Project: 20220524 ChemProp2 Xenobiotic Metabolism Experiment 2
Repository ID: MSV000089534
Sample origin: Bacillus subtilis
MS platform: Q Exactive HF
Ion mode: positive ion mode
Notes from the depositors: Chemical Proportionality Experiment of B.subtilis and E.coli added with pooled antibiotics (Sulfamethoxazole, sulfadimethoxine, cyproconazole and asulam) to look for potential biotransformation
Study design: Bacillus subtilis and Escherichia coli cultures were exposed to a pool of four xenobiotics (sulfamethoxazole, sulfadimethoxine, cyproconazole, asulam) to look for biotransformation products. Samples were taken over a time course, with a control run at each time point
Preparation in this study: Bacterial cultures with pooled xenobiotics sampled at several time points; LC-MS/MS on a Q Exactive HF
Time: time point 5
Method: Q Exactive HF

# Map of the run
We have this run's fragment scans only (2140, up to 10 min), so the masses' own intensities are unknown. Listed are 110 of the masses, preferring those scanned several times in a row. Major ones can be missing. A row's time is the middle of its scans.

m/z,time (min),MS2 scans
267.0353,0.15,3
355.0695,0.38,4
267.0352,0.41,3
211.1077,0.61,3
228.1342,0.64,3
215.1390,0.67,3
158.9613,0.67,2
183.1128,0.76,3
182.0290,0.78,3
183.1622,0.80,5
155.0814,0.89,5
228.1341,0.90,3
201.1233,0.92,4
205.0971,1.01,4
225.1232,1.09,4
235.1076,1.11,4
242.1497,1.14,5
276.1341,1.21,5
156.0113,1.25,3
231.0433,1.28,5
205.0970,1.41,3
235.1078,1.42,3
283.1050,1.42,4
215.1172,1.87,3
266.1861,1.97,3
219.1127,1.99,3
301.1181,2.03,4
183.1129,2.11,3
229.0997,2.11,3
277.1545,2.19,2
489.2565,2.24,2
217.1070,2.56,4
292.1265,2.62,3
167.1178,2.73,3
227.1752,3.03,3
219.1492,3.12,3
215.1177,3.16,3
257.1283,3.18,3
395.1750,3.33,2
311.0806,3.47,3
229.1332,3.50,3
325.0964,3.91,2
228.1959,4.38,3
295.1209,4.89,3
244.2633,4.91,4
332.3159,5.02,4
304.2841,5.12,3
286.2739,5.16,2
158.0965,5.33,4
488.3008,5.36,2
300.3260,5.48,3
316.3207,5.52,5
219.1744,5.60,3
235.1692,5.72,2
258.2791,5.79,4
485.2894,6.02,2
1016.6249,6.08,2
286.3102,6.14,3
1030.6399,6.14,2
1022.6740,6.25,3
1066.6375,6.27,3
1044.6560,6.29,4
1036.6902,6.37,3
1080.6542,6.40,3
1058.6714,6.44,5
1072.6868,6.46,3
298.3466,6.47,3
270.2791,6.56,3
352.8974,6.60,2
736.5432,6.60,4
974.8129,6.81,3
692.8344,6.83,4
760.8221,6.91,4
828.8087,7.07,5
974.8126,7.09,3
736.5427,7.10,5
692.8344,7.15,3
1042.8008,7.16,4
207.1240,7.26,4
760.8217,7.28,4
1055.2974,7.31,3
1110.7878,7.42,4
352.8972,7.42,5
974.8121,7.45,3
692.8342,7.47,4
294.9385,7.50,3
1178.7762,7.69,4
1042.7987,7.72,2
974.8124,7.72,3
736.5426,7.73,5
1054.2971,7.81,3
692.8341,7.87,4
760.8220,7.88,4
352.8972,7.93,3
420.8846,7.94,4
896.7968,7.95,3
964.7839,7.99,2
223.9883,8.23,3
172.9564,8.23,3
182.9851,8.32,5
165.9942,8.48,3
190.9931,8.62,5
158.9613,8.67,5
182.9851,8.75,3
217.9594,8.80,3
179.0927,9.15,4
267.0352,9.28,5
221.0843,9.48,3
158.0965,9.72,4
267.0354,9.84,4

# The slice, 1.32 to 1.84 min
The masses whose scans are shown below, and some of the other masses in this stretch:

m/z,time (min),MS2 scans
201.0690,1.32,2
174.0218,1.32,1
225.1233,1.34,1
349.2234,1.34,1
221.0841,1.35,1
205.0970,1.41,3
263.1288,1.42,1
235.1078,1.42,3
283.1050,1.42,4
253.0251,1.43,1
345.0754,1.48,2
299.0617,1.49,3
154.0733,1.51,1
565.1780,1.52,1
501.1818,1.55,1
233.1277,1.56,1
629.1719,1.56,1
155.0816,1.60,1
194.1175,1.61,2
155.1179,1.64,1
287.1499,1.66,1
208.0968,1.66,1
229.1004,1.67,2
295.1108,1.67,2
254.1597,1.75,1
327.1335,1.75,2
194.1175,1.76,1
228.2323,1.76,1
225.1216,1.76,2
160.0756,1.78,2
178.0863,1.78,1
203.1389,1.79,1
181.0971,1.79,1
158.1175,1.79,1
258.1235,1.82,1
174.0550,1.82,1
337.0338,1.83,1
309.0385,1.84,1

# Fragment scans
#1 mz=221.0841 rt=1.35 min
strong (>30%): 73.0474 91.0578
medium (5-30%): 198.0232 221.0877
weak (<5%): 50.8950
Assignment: Likely metal adduct ion. A better scan would help confirm this.

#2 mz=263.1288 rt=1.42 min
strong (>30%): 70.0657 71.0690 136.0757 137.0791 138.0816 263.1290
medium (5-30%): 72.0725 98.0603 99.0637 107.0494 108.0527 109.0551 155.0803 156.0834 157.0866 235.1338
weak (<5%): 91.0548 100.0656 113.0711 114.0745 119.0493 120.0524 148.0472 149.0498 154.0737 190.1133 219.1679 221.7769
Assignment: Low-mass fragments fit 107.0494 C7H7O+, 98.0603 C5H8NO+.

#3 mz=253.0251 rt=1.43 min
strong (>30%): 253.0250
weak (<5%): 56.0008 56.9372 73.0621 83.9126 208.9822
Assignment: Ion formula C8H10N2NaO4S+; adduct and structure open. This ion alone may not settle the call.

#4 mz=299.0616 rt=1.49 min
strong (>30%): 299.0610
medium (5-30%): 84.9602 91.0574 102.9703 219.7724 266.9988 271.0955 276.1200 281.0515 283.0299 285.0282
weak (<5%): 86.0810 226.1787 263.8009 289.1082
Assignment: Likely metal adduct ion. A better scan would help confirm this.

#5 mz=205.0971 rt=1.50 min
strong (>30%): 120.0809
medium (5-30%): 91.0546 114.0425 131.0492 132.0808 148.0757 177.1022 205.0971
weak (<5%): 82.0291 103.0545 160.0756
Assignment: Tentatively O=C1CNC(=O)C(Cc2ccccc2)N1 or a related isomer (C11H12N2O2, [M+H]+). Class: Carboxylic acids and derivatives.
Peaks:
- 91.0546 C7H7+ (loss of C4H6N2O2)
- 120.0809 C8H10N+ (loss of C3H3NO2)
- 131.0492 C9H7O+ (loss of C2H6N2O)
- 132.0808 C9H10N+ (loss of C2H3NO2)
- 148.0757 C9H10NO+ (loss of C2H3NO)
- 160.0756 C10H10NO+ (loss of CH3NO)
- 177.1022 C10H13N2O+ (loss of CO)
- 205.0971 C11H13N2O2+ precursor

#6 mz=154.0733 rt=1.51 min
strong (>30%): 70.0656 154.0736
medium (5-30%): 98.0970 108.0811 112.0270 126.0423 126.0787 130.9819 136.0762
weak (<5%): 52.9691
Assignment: Neutral losses: C3H6 to 112.0270. Low-mass fragments fit 108.0811 C7H10N+.

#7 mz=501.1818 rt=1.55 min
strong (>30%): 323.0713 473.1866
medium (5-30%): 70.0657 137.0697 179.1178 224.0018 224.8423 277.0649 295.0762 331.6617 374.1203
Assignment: Neutral losses: CO to 473.1866. Low-mass fragments fit 70.0657 C4H8N+. Possible markers: 70.0657 (proline immonium).

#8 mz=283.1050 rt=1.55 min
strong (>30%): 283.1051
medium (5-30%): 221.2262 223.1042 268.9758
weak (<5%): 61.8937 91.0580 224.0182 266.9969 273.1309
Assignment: Ion formula C14H16N2NaO3+; adduct and structure open. This ion alone may not settle the call.

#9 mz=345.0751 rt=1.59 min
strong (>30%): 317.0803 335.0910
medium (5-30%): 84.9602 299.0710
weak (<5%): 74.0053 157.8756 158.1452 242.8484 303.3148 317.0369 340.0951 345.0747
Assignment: Best ion formula, uncertain: C21H13O5+.
Peaks:
- 299.0710 C20H11O3+ (loss of CH2O2)
- 317.0803 C20H13O4+ (loss of CO)
- 345.0747 C21H13O5+ precursor

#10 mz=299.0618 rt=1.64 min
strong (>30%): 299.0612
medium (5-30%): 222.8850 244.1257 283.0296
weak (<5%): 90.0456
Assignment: Likely metal adduct ion. A better scan would help confirm this.

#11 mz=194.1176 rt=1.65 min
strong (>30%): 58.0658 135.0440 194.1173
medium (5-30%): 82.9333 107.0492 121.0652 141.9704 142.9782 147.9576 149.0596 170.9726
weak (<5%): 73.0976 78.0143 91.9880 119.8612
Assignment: Ion formula C11H16NO2+; adduct and structure open. A better scan would help confirm this.
Peaks:
- 58.0658 C3H8N+ (loss of C8H8O2)
- 107.0492 C7H7O+ (loss of C4H9NO)
- 121.0652 C8H9O+ (loss of C3H7NO)
- 135.0440 C8H7O2+ (loss of C3H9N)
- 149.0596 C9H9O2+ (loss of C2H7N)
- 194.1173 C11H16NO2+ precursor

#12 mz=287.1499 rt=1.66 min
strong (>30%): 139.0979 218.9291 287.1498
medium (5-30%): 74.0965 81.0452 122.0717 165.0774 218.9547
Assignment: Ion C15H19N4O2+, likely [M+H]+ of C15H18N4O2; structure open.
Peaks:
- 74.0965 C4H12N+
- 81.0452 C4H5N2+
- 122.0717 C6H8N3+ (loss of C9H11NO2)
- 139.0979 C6H11N4+ (loss of C9H8O2)
- 165.0774 C7H9N4O+ (loss of C8H10O)
- 287.1498 C15H19N4O2+ precursor
Candidates for C15H18N4O2 [M+H]+, with the chance of each:
- Cc1ncc(CNC(=O)C(O)Cc2ccccc2)c(N)n1 (in silico) 23%
- none of these 77%

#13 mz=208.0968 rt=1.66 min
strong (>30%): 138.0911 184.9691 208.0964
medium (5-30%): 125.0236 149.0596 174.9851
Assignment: Ion C11H14NO3+, likely [M+H]+ of C11H13NO3; structure open. A better scan would help confirm this.
Peaks:
- 125.0236 C6H5O3+ (loss of C5H9N)
- 138.0911 C8H12NO+ (loss of C3H2O2)
- 149.0596 C9H9O2+ (loss of C2H5NO)
- 208.0964 C11H14NO3+ precursor

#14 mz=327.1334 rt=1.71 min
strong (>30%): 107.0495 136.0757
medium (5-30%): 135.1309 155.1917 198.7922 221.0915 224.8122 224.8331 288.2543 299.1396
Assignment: Likely O=C1NC(Cc2ccc(O)cc2)C(=O)NC1Cc1ccc(O)cc1 or a close isomer (C18H18N2O4, [M+H]+). Class: Carboxylic acids and derivatives.
Peaks:
- 107.0495 C7H7O+
- 136.0757 C8H10NO+ (loss of C10H9NO3)
- 221.0915 C11H13N2O3+ (loss of C7H6O)
- 299.1396 C17H19N2O3+ (loss of CO)

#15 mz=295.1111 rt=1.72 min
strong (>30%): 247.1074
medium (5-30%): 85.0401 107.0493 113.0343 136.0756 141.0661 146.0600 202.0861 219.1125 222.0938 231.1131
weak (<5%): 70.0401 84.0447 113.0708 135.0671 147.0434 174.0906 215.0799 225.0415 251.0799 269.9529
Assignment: Likely CSCCC1NC(=O)C(Cc2ccc(O)cc2)NC1=O or a close isomer (C14H18N2O3S, [M+H]+). Class: Carboxylic acids and derivatives.
Peaks:
- 84.0447 C4H6NO+
- 85.0401 C3H5N2O+
- 107.0493 C7H7O+ (loss of C7H12N2O2S)
- 113.0343 C4H5N2O2+ (loss of C10H14OS)
- 136.0756 C8H10NO+ (loss of C6H9NO2S)
- 141.0661 C6H9N2O2+ (loss of C8H10OS)
- 146.0600 C9H8NO+ (loss of C5H11NO2S)
- 202.0861 C12H12NO2+ (loss of C2H7NOS)
- 219.1125 C12H15N2O2+ (loss of C2H4OS)
- 231.1131 C13H15N2O2+ (loss of CH4OS)
- 247.1074 C13H15N2O3+ (loss of CH4S)

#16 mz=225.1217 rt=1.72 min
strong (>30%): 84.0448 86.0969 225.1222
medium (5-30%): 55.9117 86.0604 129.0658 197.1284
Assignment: Low-mass fragments fit 129.0658 C5H9N2O2+, 86.0969 C5H12N+, 86.0604 C4H8NO+, 84.0448 C4H6NO+. Possible markers: 86.0969 (leucine or isoleucine immonium), 84.0448 (glutamate or glutamine fragment).

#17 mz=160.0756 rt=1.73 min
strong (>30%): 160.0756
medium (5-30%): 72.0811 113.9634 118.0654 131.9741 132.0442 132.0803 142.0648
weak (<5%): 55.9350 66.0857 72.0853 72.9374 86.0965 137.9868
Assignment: Ion formula C10H10NO+; adduct and structure open.

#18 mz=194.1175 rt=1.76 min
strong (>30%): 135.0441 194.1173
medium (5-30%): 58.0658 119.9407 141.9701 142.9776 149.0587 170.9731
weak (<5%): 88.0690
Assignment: Ion formula C11H16NO2+; adduct and structure open. A better scan would help confirm this.
Peaks:
- 58.0658 C3H8N+ (loss of C8H8O2)
- 135.0441 C8H7O2+ (loss of C3H9N)
- 194.1173 C11H16NO2+ precursor

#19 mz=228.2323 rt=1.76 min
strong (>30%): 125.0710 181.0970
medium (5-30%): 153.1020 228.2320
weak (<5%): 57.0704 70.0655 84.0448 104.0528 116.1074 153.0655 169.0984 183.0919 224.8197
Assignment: No confident match or formula.

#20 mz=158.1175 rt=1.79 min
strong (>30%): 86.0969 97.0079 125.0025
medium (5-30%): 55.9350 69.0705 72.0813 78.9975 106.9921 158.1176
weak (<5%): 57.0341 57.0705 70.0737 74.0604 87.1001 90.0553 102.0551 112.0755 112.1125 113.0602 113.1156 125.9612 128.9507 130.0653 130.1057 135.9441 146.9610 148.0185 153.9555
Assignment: Ion formula C8H16NO2+; adduct and structure open. A better scan would help confirm this.

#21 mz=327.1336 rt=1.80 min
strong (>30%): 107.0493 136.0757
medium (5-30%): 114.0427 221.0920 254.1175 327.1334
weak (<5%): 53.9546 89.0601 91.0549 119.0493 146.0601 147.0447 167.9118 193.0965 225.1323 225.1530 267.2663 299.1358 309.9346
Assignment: Likely O=C1NC(Cc2ccc(O)cc2)C(=O)NC1Cc1ccc(O)cc1 or a close isomer (C18H18N2O4, [M+H]+). Class: Carboxylic acids and derivatives.
Peaks:
- 107.0493 C7H7O+
- 136.0757 C8H10NO+ (loss of C10H9NO3)
- 221.0920 C11H13N2O3+ (loss of C7H6O)
- 254.1175 C16H16NO2+ (loss of C2H3NO2)
- 327.1334 C18H19N2O4+ precursor

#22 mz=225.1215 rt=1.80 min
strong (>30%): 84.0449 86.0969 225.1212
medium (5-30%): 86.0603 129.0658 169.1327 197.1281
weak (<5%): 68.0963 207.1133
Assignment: Best ion formula, uncertain: C9H18N2NaO3+. This ion alone may not settle the call.
Peaks:
- 84.0449 C4H6NO+ (loss of C5H12NNaO2)
- 86.0603 C4H8NO+ (loss of C5H10NNaO2)
- 86.0969 C5H12N+ (loss of C4H6NNaO3)
- 129.0658 C5H9N2O2+ (loss of C4H9NaO)
- 225.1212 C9H18N2NaO3+ precursor

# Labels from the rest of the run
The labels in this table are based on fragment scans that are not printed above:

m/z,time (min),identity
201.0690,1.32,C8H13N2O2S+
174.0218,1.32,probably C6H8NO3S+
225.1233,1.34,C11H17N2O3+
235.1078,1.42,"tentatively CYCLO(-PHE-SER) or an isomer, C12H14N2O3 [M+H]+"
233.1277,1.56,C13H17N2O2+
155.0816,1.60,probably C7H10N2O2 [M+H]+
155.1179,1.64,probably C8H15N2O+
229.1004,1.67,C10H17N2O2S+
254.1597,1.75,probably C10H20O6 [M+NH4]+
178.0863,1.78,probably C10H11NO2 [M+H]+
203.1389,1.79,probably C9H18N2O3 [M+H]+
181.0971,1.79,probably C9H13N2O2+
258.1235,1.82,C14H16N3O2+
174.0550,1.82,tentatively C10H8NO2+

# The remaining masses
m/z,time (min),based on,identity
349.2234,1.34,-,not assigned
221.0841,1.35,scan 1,probably a metal adduct ion
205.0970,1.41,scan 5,"tentatively O=C1CNC(=O)C(Cc2ccccc2)N1 or an isomer, C11H12N2O2 [M+H]+"
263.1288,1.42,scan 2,not assigned
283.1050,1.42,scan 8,probably C14H16N2NaO3+
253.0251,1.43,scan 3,probably C8H10N2NaO4S+
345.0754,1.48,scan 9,tentatively C21H13O5+
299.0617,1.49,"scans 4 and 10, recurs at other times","probably a metal adduct ion (perhaps background, or a peak's tail)"
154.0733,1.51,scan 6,not assigned
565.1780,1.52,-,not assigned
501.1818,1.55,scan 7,not assigned
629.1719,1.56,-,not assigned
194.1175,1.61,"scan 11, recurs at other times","probably C11H16NO2+ (perhaps background, or a peak's tail)"
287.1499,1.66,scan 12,probably C15H18N4O2 [M+H]+
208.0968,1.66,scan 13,probably C11H13NO3 [M+H]+
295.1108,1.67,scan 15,"likely CSCCC1NC(=O)C(Cc2ccc(O)cc2)NC1=O or an isomer, C14H18N2O3S [M+H]+"
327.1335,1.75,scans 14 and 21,"likely O=C1NC(Cc2ccc(O)cc2)C(=O)NC1Cc1ccc(O)cc1 or an isomer, C18H18N2O4 [M+H]+"
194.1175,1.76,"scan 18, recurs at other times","probably C11H16NO2+ (perhaps background, or a peak's tail)"
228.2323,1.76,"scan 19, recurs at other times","not assigned (perhaps background, or a peak's tail)"
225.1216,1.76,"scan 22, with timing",probably [M+Na]+ of the molecule that gives 203.1389 (C9H18N2O3)
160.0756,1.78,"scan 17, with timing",probably [M+H-H2O]+ of the molecule that gives 178.0863 (C10H11NO2)
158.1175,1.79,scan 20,probably C8H16NO2+
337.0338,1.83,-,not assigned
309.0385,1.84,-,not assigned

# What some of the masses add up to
- At 1.78 min, 2 masses probably come from one molecule, C10H11NO2: 178.0863 [M+H]+ and 160.0756 [M+H-H2O]+.
- At 1.79 min, 2 masses probably come from one molecule, C9H18N2O3: 203.1389 [M+H]+ and 225.1216 [M+Na]+.